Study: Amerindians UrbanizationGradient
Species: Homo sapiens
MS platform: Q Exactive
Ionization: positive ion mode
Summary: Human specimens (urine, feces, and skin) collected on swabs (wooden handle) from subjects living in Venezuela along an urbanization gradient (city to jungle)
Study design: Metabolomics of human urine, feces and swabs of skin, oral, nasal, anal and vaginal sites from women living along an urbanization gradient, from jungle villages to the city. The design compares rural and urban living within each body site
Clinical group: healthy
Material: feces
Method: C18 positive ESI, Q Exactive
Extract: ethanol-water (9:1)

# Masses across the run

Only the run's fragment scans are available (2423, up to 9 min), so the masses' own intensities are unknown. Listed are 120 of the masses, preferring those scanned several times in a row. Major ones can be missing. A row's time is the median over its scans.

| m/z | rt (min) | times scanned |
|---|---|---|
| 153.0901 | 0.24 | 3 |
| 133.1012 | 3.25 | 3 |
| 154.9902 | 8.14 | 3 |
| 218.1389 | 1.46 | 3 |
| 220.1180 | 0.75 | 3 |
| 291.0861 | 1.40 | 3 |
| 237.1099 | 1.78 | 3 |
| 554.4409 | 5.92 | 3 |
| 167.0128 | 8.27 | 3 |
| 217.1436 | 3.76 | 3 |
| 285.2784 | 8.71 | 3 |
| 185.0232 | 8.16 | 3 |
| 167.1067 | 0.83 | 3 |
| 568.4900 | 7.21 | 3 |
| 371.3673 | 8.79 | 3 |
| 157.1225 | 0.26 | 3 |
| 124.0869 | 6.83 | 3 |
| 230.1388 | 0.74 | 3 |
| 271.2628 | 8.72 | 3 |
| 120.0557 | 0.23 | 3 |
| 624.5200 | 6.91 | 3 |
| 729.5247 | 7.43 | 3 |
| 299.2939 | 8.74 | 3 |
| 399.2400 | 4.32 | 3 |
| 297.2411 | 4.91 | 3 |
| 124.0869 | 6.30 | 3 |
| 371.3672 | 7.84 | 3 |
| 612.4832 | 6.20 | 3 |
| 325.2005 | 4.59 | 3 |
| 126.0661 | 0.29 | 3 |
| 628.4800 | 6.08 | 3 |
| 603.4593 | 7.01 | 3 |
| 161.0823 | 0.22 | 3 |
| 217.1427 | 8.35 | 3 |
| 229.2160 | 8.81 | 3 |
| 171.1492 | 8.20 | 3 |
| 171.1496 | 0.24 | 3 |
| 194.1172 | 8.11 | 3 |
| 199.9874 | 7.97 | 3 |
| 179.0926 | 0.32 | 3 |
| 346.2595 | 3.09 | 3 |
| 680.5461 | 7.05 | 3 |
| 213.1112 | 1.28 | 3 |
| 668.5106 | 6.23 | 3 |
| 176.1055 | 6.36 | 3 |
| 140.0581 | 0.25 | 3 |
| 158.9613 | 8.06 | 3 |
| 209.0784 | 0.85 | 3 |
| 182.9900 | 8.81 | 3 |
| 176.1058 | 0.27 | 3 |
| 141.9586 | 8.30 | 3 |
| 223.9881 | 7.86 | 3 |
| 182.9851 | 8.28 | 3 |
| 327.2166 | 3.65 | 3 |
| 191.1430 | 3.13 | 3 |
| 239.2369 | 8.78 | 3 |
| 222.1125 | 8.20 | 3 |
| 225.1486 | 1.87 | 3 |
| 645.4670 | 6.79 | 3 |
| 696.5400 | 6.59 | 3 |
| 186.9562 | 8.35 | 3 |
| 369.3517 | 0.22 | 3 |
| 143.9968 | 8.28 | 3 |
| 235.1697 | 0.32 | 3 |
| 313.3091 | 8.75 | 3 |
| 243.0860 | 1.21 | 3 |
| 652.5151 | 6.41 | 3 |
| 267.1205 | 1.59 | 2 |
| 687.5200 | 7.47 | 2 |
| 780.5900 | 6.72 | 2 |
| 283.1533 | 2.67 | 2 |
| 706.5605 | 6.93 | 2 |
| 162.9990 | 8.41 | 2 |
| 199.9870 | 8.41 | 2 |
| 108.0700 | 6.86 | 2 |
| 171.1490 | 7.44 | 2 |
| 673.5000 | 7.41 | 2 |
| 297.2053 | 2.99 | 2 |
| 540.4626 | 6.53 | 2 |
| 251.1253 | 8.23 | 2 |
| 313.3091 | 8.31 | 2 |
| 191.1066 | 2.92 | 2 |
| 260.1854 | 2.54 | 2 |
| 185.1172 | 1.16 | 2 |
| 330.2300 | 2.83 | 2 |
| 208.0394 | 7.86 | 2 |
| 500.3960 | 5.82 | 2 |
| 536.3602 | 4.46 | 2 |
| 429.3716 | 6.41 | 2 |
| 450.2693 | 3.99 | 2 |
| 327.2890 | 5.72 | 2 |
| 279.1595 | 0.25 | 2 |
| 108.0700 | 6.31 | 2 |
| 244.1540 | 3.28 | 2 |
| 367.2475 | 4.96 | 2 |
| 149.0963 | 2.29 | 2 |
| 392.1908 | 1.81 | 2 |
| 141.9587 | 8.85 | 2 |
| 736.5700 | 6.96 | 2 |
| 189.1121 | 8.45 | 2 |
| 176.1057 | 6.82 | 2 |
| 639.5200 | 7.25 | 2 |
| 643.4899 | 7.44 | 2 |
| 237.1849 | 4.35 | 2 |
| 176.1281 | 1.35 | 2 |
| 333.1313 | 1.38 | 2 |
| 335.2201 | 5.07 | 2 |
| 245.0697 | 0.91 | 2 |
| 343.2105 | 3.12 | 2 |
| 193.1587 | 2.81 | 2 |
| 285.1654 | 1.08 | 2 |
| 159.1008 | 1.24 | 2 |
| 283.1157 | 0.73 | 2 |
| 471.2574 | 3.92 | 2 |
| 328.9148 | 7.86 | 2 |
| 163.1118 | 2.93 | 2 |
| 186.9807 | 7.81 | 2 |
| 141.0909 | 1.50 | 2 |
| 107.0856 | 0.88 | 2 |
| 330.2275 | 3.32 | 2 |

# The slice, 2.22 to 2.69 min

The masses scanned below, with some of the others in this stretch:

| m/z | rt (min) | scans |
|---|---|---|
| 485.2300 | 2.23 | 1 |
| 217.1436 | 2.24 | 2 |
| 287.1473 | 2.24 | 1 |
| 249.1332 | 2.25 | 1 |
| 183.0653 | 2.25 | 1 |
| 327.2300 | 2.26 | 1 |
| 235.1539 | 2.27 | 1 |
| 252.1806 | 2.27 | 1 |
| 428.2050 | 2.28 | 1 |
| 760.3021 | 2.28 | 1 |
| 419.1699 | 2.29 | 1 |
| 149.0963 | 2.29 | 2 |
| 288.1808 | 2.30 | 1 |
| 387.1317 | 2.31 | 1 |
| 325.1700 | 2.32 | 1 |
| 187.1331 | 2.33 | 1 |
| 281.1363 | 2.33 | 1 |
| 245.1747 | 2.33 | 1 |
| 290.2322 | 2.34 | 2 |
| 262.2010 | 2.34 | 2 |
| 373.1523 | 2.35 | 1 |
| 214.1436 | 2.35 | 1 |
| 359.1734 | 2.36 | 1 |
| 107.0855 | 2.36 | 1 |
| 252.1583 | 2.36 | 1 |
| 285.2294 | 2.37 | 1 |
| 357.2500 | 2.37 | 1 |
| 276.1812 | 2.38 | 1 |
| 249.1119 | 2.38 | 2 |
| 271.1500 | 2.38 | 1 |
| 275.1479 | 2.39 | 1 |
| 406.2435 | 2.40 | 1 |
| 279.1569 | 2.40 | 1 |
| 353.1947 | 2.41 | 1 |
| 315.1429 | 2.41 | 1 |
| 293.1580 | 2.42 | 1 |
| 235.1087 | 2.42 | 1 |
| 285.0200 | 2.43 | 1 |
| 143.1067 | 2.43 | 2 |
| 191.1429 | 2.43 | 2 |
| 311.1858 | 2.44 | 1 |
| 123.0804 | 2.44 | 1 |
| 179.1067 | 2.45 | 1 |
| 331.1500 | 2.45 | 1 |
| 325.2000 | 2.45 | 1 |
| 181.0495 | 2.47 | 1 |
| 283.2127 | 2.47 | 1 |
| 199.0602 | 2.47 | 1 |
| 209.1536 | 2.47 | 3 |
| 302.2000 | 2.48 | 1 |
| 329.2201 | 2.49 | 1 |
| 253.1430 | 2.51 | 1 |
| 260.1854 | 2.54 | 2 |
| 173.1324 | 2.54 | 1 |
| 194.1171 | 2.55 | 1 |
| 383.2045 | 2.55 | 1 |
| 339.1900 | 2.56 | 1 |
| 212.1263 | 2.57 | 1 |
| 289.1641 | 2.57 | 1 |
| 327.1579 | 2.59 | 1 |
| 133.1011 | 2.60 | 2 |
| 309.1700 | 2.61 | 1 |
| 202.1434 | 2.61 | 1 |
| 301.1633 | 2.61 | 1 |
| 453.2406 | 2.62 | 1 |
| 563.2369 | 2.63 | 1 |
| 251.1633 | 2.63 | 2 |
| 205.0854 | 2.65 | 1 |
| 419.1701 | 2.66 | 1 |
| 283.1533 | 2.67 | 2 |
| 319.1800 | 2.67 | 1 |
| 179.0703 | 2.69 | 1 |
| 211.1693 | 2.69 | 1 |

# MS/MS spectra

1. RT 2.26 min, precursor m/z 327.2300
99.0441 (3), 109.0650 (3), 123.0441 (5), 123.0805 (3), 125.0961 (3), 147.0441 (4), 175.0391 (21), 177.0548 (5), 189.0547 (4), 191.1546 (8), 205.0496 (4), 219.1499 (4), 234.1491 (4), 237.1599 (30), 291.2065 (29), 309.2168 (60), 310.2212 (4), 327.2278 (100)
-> Ion formula probably C17H31N2O4+. Estimated probability 0.72.
Assigned peaks: 99.0441 = C5H7O2+; 109.0650 = C7H9O+; 123.0441 = C7H7O2+; 147.0441 = C9H7O2+; 175.0391 = C10H7O3+; 177.0548 = C10H9O3+; 191.1546 = C12H19N2+; 234.1491 = C14H20NO2+; 237.1599 = C13H21N2O2+ loss of C4H10O2; 291.2065 = C17H27N2O2+ loss of 2 H2O; 309.2168 = C17H29N2O3+ loss of H2O; 327.2278 = precursor

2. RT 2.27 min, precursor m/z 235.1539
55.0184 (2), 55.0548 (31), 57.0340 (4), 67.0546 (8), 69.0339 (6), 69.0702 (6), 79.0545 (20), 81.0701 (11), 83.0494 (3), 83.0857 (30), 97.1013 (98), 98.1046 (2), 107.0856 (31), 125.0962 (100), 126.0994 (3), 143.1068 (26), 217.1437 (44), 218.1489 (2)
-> A weak lead: MG 8:0;O, C11H22O5, [M+H]+. Estimated probability 0.77.
Assigned peaks: 55.0548 = C4H7+; 57.0340 = C3H5O+; 67.0546 = C5H7+; 69.0339 = C4H5O+; 69.0702 = C5H9+; 79.0545 = C6H7+; 81.0701 = C6H9+; 83.0857 = C6H11+; 97.1013 = C7H13+; 107.0856 = C8H11+; 143.1068 = C8H15O2+ loss of C3H8O3; 217.1437 = C11H21O4+ loss of H2O

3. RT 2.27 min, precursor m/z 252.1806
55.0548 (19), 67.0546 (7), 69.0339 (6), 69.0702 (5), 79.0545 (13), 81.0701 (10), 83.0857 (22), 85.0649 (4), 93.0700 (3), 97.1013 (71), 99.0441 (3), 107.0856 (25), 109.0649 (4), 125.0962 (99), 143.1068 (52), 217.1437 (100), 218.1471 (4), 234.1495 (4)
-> Appears at about the same time as scan 2, and together they fit one molecule, C11H22O5, as [M+H]+ there and [M+NH4]+ here. The ion is then C11H26NO5+.
Assigned peaks: 55.0548 = C4H7+; 67.0546 = C5H7+; 69.0339 = C4H5O+; 69.0702 = C5H9+; 79.0545 = C6H7+; 81.0701 = C6H9+; 83.0857 = C6H11+; 85.0649 = C5H9O+; 97.1013 = C7H13+; 107.0856 = C8H11+; 143.1068 = C8H15O2+; 217.1437 = C11H21O4+ loss of H2O + NH3

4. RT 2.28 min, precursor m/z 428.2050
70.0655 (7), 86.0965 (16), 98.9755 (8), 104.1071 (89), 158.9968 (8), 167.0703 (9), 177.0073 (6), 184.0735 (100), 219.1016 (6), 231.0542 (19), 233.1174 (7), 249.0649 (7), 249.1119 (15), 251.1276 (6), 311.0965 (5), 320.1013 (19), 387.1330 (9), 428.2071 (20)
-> Likely the lipid LPC 9:1;O2 (C17H34NO9P, [M+H]+). Estimated probability 0.84.
Assigned peaks: 70.0655 = C4H8N+; 86.0965 = C5H12N+; 104.1071 = C5H14NO+; 167.0703 = C9H11O3+; 184.0735 = C5H15NO4P+; 219.1016 = C13H15O3+; 233.1174 = C14H17O3+; 249.1119 = C14H17O4+; 251.1276 = C14H19O4+; 428.2071 = precursor

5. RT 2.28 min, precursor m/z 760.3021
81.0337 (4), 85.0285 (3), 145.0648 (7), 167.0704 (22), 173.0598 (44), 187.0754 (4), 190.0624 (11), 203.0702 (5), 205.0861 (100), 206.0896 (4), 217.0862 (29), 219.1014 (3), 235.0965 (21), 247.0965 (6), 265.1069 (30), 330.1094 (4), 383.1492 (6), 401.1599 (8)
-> [M+NH4]+, C34H46O18, COc1cc(C2OCC3C(c4cc(OC)c(OC5OC(CO)C(O)C(O)C5O)c(OC)c4)OCC23)cc(OC)c1OC1OC(CO)C(O)C(O)C1O, Eleutheroside E [level 2] Isomers are not excluded. Belongs to Lignan glycosides.
Assigned peaks: 81.0337 = C5H5O+; 85.0285 = C4H5O2+; 145.0648 = C10H9O+; 167.0704 = C9H11O3+; 173.0598 = C11H9O2+; 187.0754 = C12H11O2+; 190.0624 = C11H10O3+•; 203.0702 = C12H11O3+; 205.0861 = C12H13O3+; 217.0862 = C13H13O3+; 219.1014 = C13H15O3+; 235.0965 = C13H15O4+; 247.0965 = C14H15O4+; 265.1069 = C14H17O5+; 383.1492 = C22H23O6+; 401.1599 = C22H25O7+

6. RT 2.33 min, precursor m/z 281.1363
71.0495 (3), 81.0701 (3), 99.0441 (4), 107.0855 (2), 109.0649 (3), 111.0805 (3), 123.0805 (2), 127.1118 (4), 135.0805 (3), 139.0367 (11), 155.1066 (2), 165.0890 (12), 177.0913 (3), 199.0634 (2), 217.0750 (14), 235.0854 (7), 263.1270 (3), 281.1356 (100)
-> Mass differences fit H2O to 263.1270. By mass alone: 107.0855 C8H11+, 81.0701 C6H9+, 71.0495 C4H7O+.

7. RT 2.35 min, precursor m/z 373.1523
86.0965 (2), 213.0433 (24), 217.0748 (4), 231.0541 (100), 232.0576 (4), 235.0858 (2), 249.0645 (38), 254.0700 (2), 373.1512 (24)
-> Likely metal adduct ion. Estimated probability 0.73.

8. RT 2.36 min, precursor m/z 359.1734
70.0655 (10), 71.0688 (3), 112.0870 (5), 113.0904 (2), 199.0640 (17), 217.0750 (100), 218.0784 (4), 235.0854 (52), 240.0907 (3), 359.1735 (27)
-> Likely metal adduct ion. Estimated probability 0.77.

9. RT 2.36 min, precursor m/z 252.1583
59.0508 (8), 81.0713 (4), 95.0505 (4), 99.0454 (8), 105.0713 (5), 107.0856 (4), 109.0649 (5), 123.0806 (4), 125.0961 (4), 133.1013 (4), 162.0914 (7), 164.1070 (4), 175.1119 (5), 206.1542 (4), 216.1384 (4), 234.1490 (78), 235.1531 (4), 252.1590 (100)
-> Ion formula probably C14H22NO3+. Another ion of the same compound would help confirm this. Estimated probability 0.85.
Assigned peaks: 107.0856 = C8H11+; 109.0649 = C7H9O+; 162.0914 = C10H12NO+ loss of C4H10O2; 164.1070 = C10H14NO+ loss of C4H8O2; 175.1119 = C12H15O+ loss of C2H7NO2; 206.1542 = C13H20NO+ loss of CH2O2; 216.1384 = C14H18NO+ loss of 2 H2O; 234.1490 = C14H20NO2+ loss of H2O; 252.1590 = precursor

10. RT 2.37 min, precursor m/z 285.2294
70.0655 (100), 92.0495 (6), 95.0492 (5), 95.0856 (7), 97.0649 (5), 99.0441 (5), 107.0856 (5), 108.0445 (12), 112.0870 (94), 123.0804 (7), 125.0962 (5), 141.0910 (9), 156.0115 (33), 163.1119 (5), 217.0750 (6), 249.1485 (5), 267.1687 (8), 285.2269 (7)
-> By mass alone: 95.0856 C7H11+, 92.0495 C6H6N+, 70.0655 C4H8N+. Possible markers: 70.0655 (proline immonium).

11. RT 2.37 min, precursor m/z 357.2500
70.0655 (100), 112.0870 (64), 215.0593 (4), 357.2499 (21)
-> Candidate ion formulas, none certain: C17H33N4O4+, score 0.65. If right, neutral C17H32N4O4, [M+H]+. Under C17H33N4O4+: assigned product ions: 112.0870 C5H10N3+, 70.0655 C4H8N+.

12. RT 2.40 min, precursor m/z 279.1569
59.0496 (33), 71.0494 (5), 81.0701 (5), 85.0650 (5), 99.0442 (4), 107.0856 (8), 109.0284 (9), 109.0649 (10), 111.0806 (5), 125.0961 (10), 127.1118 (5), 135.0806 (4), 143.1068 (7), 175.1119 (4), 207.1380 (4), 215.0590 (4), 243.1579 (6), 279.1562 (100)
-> Likely formula C14H24O4 ([M+Na]+, ion C14H24NaO4+). Estimated probability 0.79.
Assigned peaks: 59.0496 = C3H7O+; 71.0494 = C4H7O+; 81.0701 = C6H9+; 85.0650 = C5H9O+; 99.0442 = C5H7O2+; 107.0856 = C8H11+; 109.0284 = C6H5O2+; 109.0649 = C7H9O+; 111.0806 = C7H11O+; 127.1118 = C8H15O+; 135.0806 = C9H11O+; 143.1068 = C8H15O2+; 175.1119 = C12H15O+; 207.1380 = C13H19O2+; 279.1562 = precursor

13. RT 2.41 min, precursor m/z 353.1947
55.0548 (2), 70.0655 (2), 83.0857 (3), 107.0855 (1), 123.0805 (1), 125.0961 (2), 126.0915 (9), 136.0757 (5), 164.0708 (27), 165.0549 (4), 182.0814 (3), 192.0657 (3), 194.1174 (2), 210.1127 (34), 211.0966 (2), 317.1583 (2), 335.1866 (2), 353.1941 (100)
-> Ion formula probably C17H30NaO6+. This scan alone may not settle the call.

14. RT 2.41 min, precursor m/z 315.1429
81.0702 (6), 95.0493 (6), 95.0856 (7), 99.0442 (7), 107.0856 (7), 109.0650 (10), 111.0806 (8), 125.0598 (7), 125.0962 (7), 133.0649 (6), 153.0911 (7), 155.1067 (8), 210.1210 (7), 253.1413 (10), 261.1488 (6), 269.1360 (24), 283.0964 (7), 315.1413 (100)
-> A weak lead: MG 10:1;O3, C13H24O7, [M+Na]+. Another ion of the same compound would help confirm this. Estimated probability 0.64.
Assigned peaks: 81.0702 = C6H9+; 95.0493 = C6H7O+; 95.0856 = C7H11+; 99.0442 = C5H7O2+; 107.0856 = C8H11+; 109.0650 = C7H9O+; 111.0806 = C7H11O+; 125.0598 = C7H9O2+; 133.0649 = C9H9O+; 153.0911 = C9H13O2+; 155.1067 = C9H15O2+; 253.1413 = C12H22NaO4+ loss of CH2O3; 269.1360 = C12H22NaO5+ loss of CH2O2; 315.1413 = precursor

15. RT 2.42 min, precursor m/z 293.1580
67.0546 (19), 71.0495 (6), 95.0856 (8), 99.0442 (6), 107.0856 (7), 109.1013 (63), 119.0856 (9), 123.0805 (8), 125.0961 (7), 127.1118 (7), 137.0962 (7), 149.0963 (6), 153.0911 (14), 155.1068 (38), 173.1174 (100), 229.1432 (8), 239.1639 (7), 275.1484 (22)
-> A weak lead: MG 10:1;O3, C13H24O7, [M+H]+. Estimated probability 0.72.
Assigned peaks: 67.0546 = C5H7+; 71.0495 = C4H7O+; 95.0856 = C7H11+; 99.0442 = C5H7O2+; 107.0856 = C8H11+; 109.1013 = C8H13+; 119.0856 = C9H11+; 127.1118 = C8H15O+; 137.0962 = C9H13O+; 149.0963 = C10H13O+; 153.0911 = C9H13O2+; 155.1068 = C9H15O2+; 173.1174 = C9H17O3+; 229.1432 = C12H21O4+ loss of CH2O2 + H2O; 275.1484 = C13H23O6+ loss of H2O

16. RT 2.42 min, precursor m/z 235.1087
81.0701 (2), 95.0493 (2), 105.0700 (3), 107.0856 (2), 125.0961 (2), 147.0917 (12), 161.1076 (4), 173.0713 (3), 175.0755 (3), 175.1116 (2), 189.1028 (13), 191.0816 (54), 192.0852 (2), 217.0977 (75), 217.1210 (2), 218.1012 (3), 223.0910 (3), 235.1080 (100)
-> Likely formula C12H14N2O3 ([M+H]+, ion C12H15N2O3+). Estimated probability 0.83.
Assigned peaks: 105.0700 = C8H9+; 147.0917 = C9H11N2+ loss of C3H4O3; 161.1076 = C10H13N2+ loss of C2H2O3; 189.1028 = C11H13N2O+ loss of CH2O2; 191.0816 = C10H11N2O2+ loss of C2H4O; 217.0977 = C12H13N2O2+ loss of H2O; 235.1080 = precursor

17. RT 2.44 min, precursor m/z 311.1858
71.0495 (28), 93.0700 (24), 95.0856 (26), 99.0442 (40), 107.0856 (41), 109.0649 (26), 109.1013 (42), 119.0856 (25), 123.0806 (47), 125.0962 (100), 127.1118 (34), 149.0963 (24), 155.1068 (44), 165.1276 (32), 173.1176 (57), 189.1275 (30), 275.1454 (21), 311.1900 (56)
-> Mass differences fit C6H10O4 to 165.1276. Candidate ion formulas, none certain: C17H27O5+, score 0.74. Under C17H27O5+: assigned ions: 189.1275 C13H17O+, 173.1176 C9H17O3+, 165.1276 C11H17O+, 155.1068 C9H15O2+, 149.0963 C10H13O+, 127.1118 C8H15O+, 119.0856 C9H11+, 109.1013 C8H13+, 109.0649 C7H9O+, 107.0856 C8H11+, 99.0442 C5H7O2+, 95.0856 C7H11+, 93.0700 C7H9+, 71.0495 C4H7O+. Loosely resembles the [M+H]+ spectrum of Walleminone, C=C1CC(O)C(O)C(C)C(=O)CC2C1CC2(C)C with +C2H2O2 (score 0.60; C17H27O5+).

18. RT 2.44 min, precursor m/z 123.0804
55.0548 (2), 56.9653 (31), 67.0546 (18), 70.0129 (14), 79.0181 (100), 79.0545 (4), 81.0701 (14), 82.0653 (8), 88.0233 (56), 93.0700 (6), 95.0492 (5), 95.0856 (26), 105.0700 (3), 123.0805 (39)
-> Likely formula C8H10O ([M+H]+, ion C8H11O+). Estimated probability 0.97.
Assigned peaks: 67.0546 = C5H7+ loss of C3H4O; 79.0181 = C5H3O+ loss of C3H8; 79.0545 = C6H7+ loss of C2H4O; 81.0701 = C6H9+ loss of C2H2O; 93.0700 = C7H9+ loss of CH2O; 95.0492 = C6H7O+ loss of C2H4; 95.0856 = C7H11+ loss of CO

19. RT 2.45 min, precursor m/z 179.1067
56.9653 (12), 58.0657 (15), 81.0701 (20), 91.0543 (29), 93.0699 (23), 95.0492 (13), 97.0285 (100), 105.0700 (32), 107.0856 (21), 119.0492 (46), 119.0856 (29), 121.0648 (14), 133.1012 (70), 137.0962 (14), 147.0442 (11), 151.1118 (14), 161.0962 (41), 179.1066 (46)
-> Likely formula C11H14O2 ([M+H]+, ion C11H15O2+). Estimated probability 0.81.
Assigned peaks: 81.0701 = C6H9+ loss of C5H6O2; 91.0543 = C7H7+ loss of C4H8O2; 93.0699 = C7H9+ loss of C4H6O2; 95.0492 = C6H7O+ loss of C5H8O; 97.0285 = C5H5O2+ loss of C6H10; 105.0700 = C8H9+ loss of C3H6O2; 107.0856 = C8H11+ loss of C3H4O2; 119.0492 = C8H7O+ loss of C3H8O; 119.0856 = C9H11+ loss of C2H4O2; 121.0648 = C8H9O+ loss of C3H6O; 137.0962 = C9H13O+ loss of C2H2O; 151.1118 = C10H15O+ loss of CO; 161.0962 = C11H13O+ loss of H2O; 179.1066 = precursor

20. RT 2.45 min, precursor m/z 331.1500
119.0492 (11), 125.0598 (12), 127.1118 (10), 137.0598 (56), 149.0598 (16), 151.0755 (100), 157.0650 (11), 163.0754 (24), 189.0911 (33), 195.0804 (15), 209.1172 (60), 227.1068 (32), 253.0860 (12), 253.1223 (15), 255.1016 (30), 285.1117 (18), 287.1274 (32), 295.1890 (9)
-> Unassigned.

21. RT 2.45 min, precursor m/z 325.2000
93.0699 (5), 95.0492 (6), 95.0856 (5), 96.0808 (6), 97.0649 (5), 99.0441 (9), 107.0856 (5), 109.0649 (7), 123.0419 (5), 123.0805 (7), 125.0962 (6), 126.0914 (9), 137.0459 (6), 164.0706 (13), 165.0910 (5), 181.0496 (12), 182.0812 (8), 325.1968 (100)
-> By mass alone: 107.0856 C8H11+, 96.0808 C6H10N+, 95.0856 C7H11+, 93.0699 C7H9+.

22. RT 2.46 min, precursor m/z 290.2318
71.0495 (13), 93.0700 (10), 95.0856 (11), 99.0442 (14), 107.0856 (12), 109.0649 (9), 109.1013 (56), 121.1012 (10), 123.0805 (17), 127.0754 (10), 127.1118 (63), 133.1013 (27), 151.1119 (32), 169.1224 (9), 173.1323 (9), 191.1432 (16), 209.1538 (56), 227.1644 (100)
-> Likely formula C15H28O4 ([M+NH4]+, ion C15H32NO4+). Estimated probability 0.84.
Assigned peaks: 71.0495 = C4H7O+; 93.0700 = C7H9+; 95.0856 = C7H11+; 99.0442 = C5H7O2+; 107.0856 = C8H11+; 109.0649 = C7H9O+; 109.1013 = C8H13+; 127.0754 = C7H11O2+; 127.1118 = C8H15O+; 151.1119 = C10H15O+; 173.1323 = C13H17+; 191.1432 = C13H19O+; 209.1538 = C13H21O2+; 227.1644 = C13H23O3+

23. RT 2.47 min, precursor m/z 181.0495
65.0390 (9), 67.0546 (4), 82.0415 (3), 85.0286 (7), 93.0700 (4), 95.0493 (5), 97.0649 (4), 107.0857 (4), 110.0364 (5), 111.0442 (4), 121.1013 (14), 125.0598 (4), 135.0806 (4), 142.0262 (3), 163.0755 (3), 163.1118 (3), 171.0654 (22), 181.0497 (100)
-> [M+H-H2O]+ of C9H10O5; best candidate, uncertain: Syringic acid, COc1cc(C(=O)O)cc(OC)c1O. Estimated probability 0.56.
Assigned peaks: 65.0390 = C5H5+; 67.0546 = C5H7+; 85.0286 = C4H5O2+ loss of C5H4O2; 93.0700 = C7H9+ loss of C2O4; 95.0493 = C6H7O+ loss of C3H2O3; 97.0649 = C6H9O+ loss of C3O3; 110.0364 = C6H6O2+•; 111.0442 = C6H7O2+ loss of C3H2O2; 125.0598 = C7H9O2+ loss of C2O2; 142.0262 = C6H6O4+•; 181.0497 = precursor
Possible structures for C9H10O5 [M+H-H2O]+ (probability): Syringic acid, COc1cc(C(=O)O)cc(OC)c1O, p=56%; 3-Hydroxy-4,5-dimethoxybenzoic acid, COc1cc(C(=O)O)cc(O)c1OC, p=5%; other, p=39%

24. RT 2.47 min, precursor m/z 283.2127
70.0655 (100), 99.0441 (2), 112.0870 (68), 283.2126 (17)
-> Candidate ion formulas, none certain: C14H27N4O2+, score 0.65. If right, neutral C14H26N4O2, [M+H]+. Under C14H27N4O2+: assigned product ions: 112.0870 C5H10N3+, 70.0655 C4H8N+.

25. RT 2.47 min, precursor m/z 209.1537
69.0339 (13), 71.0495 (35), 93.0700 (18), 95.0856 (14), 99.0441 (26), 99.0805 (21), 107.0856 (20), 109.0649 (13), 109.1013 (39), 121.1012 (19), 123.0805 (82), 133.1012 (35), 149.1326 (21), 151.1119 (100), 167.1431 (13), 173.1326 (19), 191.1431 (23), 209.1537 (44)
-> Ion formula C13H21O2+; adduct and structure open. Estimated probability 1.00.
Assigned peaks: 69.0339 = C4H5O+; 71.0495 = C4H7O+; 93.0700 = C7H9+; 95.0856 = C7H11+; 99.0441 = C5H7O2+; 99.0805 = C6H11O+; 107.0856 = C8H11+; 109.0649 = C7H9O+; 109.1013 = C8H13+; 149.1326 = C11H17+ loss of C2H4O2; 151.1119 = C10H15O+ loss of C3H6O; 167.1431 = C11H19O+ loss of C2H2O; 173.1326 = C13H17+ loss of 2 H2O; 191.1431 = C13H19O+ loss of H2O; 209.1537 = precursor

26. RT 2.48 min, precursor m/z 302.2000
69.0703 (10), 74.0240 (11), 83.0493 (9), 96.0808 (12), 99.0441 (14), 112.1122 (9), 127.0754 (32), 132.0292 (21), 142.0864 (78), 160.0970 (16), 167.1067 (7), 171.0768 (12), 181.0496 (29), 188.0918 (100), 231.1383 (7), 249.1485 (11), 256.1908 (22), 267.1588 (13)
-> By mass alone: 112.1122 C7H14N+, 96.0808 C6H10N+, 83.0493 C5H7O+, 74.0240 C2H4NO2+, 69.0703 C5H9+.

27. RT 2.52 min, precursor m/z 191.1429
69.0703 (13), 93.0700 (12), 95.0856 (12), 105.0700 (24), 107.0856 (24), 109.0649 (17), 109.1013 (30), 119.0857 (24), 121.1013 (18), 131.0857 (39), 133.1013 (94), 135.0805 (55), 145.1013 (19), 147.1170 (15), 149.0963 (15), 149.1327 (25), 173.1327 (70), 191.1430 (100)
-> Ion formula C13H19O+; adduct and structure open. Estimated probability 1.00.
Assigned peaks: 69.0703 = C5H9+; 93.0700 = C7H9+ loss of C6H10O; 95.0856 = C7H11+ loss of C6H8O; 105.0700 = C8H9+ loss of C5H10O; 107.0856 = C8H11+ loss of C5H8O; 109.0649 = C7H9O+ loss of C6H10; 109.1013 = C8H13+ loss of C5H6O; 119.0857 = C9H11+ loss of C4H8O; 131.0857 = C10H11+ loss of C3H8O; 135.0805 = C9H11O+ loss of C4H8; 145.1013 = C11H13+ loss of C2H6O; 147.1170 = C11H15+ loss of C2H4O; 149.0963 = C10H13O+ loss of C3H6; 149.1327 = C11H17+ loss of C2H2O; 173.1327 = C13H17+ loss of H2O; 191.1430 = precursor

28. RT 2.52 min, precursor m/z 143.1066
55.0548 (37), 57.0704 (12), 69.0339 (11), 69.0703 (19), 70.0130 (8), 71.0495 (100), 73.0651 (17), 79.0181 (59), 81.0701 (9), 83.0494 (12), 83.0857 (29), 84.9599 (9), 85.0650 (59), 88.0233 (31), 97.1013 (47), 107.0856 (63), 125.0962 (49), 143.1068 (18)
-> Ion formula C8H15O2+; adduct and structure open. Estimated probability 1.00.
Assigned peaks: 55.0548 = C4H7+ loss of C4H8O2; 57.0704 = C4H9+ loss of C4H6O2; 69.0339 = C4H5O+ loss of C4H10O; 69.0703 = C5H9+ loss of C3H6O2; 71.0495 = C4H7O+ loss of C4H8O; 73.0651 = C4H9O+ loss of C4H6O; 81.0701 = C6H9+ loss of C2H6O2; 83.0494 = C5H7O+ loss of C3H8O; 83.0857 = C6H11+ loss of C2H4O2; 85.0650 = C5H9O+ loss of C3H6O; 97.1013 = C7H13+ loss of CH2O2; 107.0856 = C8H11+ loss of 2 H2O; 143.1068 = precursor

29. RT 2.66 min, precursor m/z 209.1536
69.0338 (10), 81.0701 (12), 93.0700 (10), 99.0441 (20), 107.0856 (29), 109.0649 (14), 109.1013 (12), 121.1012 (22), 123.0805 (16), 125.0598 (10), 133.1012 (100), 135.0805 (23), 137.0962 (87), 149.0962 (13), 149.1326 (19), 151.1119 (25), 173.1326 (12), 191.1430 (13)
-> Ion formula C13H21O2+; adduct and structure open. Estimated probability 1.00.
Assigned peaks: 69.0338 = C4H5O+; 81.0701 = C6H9+; 93.0700 = C7H9+; 99.0441 = C5H7O2+; 107.0856 = C8H11+; 109.0649 = C7H9O+; 109.1013 = C8H13+; 125.0598 = C7H9O2+ loss of C6H12; 135.0805 = C9H11O+ loss of C4H10O; 137.0962 = C9H13O+ loss of C4H8O; 149.0962 = C10H13O+ loss of C3H8O; 149.1326 = C11H17+ loss of C2H4O2; 151.1119 = C10H15O+ loss of C3H6O; 173.1326 = C13H17+ loss of 2 H2O; 191.1430 = C13H19O+ loss of H2O

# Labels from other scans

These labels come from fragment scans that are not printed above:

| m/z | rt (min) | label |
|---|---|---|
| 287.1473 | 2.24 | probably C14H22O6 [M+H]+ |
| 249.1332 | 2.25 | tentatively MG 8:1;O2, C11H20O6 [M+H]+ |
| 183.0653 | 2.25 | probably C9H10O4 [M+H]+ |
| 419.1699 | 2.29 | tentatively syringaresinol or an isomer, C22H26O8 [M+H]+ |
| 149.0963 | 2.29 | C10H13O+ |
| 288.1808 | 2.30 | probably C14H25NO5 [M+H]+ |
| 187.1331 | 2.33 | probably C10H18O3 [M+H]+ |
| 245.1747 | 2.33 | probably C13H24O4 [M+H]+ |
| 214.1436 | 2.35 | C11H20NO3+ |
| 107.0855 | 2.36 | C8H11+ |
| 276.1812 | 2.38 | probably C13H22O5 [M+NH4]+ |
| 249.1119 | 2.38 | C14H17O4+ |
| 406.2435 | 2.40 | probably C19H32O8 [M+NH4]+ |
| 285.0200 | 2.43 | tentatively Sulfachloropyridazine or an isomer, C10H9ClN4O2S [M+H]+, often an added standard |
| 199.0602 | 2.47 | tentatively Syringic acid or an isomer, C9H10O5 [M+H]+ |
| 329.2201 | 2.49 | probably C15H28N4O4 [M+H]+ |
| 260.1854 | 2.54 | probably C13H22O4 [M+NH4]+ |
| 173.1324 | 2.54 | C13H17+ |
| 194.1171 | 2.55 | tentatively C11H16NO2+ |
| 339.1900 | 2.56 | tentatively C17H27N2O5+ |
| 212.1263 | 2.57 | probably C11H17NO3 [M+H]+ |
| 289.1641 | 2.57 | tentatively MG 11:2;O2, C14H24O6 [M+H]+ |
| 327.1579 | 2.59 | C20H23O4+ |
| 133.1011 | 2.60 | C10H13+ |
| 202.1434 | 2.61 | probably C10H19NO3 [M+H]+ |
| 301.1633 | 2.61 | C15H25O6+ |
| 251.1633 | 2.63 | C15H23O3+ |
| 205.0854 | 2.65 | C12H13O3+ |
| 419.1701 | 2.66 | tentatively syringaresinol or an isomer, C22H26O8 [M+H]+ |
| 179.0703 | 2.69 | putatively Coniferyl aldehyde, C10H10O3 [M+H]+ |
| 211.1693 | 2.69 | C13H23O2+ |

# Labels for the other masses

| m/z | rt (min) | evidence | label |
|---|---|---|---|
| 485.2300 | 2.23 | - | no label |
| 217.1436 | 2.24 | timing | probably [M+H-H2O]+ of the molecule that gives 235.1539 (tentatively MG 8:0;O) |
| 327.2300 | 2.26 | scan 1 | tentatively C17H31N2O4+ |
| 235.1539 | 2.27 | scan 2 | tentatively MG 8:0;O, C11H22O5 [M+H]+ |
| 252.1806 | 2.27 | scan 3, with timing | probably [M+NH4]+ of the molecule that gives 235.1539 (tentatively MG 8:0;O) |
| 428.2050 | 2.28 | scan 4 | likely LPC 9:1;O2, C17H34NO9P [M+H]+ |
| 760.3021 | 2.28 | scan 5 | putatively Eleutheroside E or an isomer, C34H46O18 [M+NH4]+ |
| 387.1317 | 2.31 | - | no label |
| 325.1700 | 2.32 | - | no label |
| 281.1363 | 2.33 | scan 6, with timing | probably [M+Na]+ of the molecule that gives 276.1812 (C13H22O5) |
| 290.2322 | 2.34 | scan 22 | probably C15H28O4 [M+NH4]+ |
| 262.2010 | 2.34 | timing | probably [M+NH4]+ of the molecule that gives 245.1747 (C13H24O4) |
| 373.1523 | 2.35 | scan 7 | probably a metal adduct ion |
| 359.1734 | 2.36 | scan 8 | probably a metal adduct ion |
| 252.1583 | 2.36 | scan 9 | tentatively C14H22NO3+ |
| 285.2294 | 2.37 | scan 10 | no label |
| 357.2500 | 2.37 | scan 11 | no label |
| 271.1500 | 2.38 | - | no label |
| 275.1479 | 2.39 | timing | probably [M+H-H2O]+ of the molecule that gives 293.1580 (tentatively MG 10:1;O3) |
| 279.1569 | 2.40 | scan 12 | probably C14H24O4 [M+Na]+ |
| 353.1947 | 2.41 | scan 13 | tentatively C17H30NaO6+ |
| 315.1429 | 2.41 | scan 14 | tentatively MG 10:1;O3, C13H24O7 [M+Na]+ |
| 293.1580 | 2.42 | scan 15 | tentatively MG 10:1;O3, C13H24O7 [M+H]+ |
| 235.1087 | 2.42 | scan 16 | probably C12H14N2O3 [M+H]+ |
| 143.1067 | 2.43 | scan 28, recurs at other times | C8H15O2+ (perhaps background, or a peak's tail) |
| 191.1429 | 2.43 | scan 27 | C13H19O+ |
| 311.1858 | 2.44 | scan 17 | no label |
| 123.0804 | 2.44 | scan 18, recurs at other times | probably C8H10O [M+H]+ (perhaps background, or a peak's tail) |
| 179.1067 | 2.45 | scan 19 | probably C11H14O2 [M+H]+ |
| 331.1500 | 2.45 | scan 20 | no label |
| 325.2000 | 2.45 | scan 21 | no label |
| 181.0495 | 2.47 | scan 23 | tentatively Syringic acid, C9H10O5 [M+H-H2O]+ |
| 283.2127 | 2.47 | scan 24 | no label |
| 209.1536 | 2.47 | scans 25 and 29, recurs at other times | C13H21O2+ (perhaps background, or a peak's tail) |
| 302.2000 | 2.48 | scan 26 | no label |
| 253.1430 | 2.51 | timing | probably [M+H-2H2O]+ of the molecule that gives 289.1641 (tentatively MG 11:2;O2) |
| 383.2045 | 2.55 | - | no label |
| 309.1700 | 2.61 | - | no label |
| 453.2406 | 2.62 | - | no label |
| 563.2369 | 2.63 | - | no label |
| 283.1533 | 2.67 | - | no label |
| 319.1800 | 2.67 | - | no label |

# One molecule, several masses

- At 2.27 min, 3 masses probably come from one molecule, tentatively MG 8:0;O (C11H22O5): 235.1539 [M+H]+, 252.1806 [M+NH4]+ and 217.1436 [M+H-H2O]+.
- At 2.33 min, 2 masses probably come from one molecule, C13H24O4: 245.1747 [M+H]+ and 262.2010 [M+NH4]+.
- At 2.38 min, 2 masses probably come from one molecule, C13H22O5: 276.1812 [M+NH4]+ and 281.1363 [M+Na]+.
- At 2.42 min, 2 masses probably come from one molecule, tentatively MG 10:1;O3 (C13H24O7): 293.1580 [M+H]+ and 275.1479 [M+H-H2O]+.
- At 2.57 min, 2 masses probably come from one molecule, tentatively MG 11:2;O2 (C14H24O6): 289.1641 [M+H]+ and 253.1430 [M+H-2H2O]+.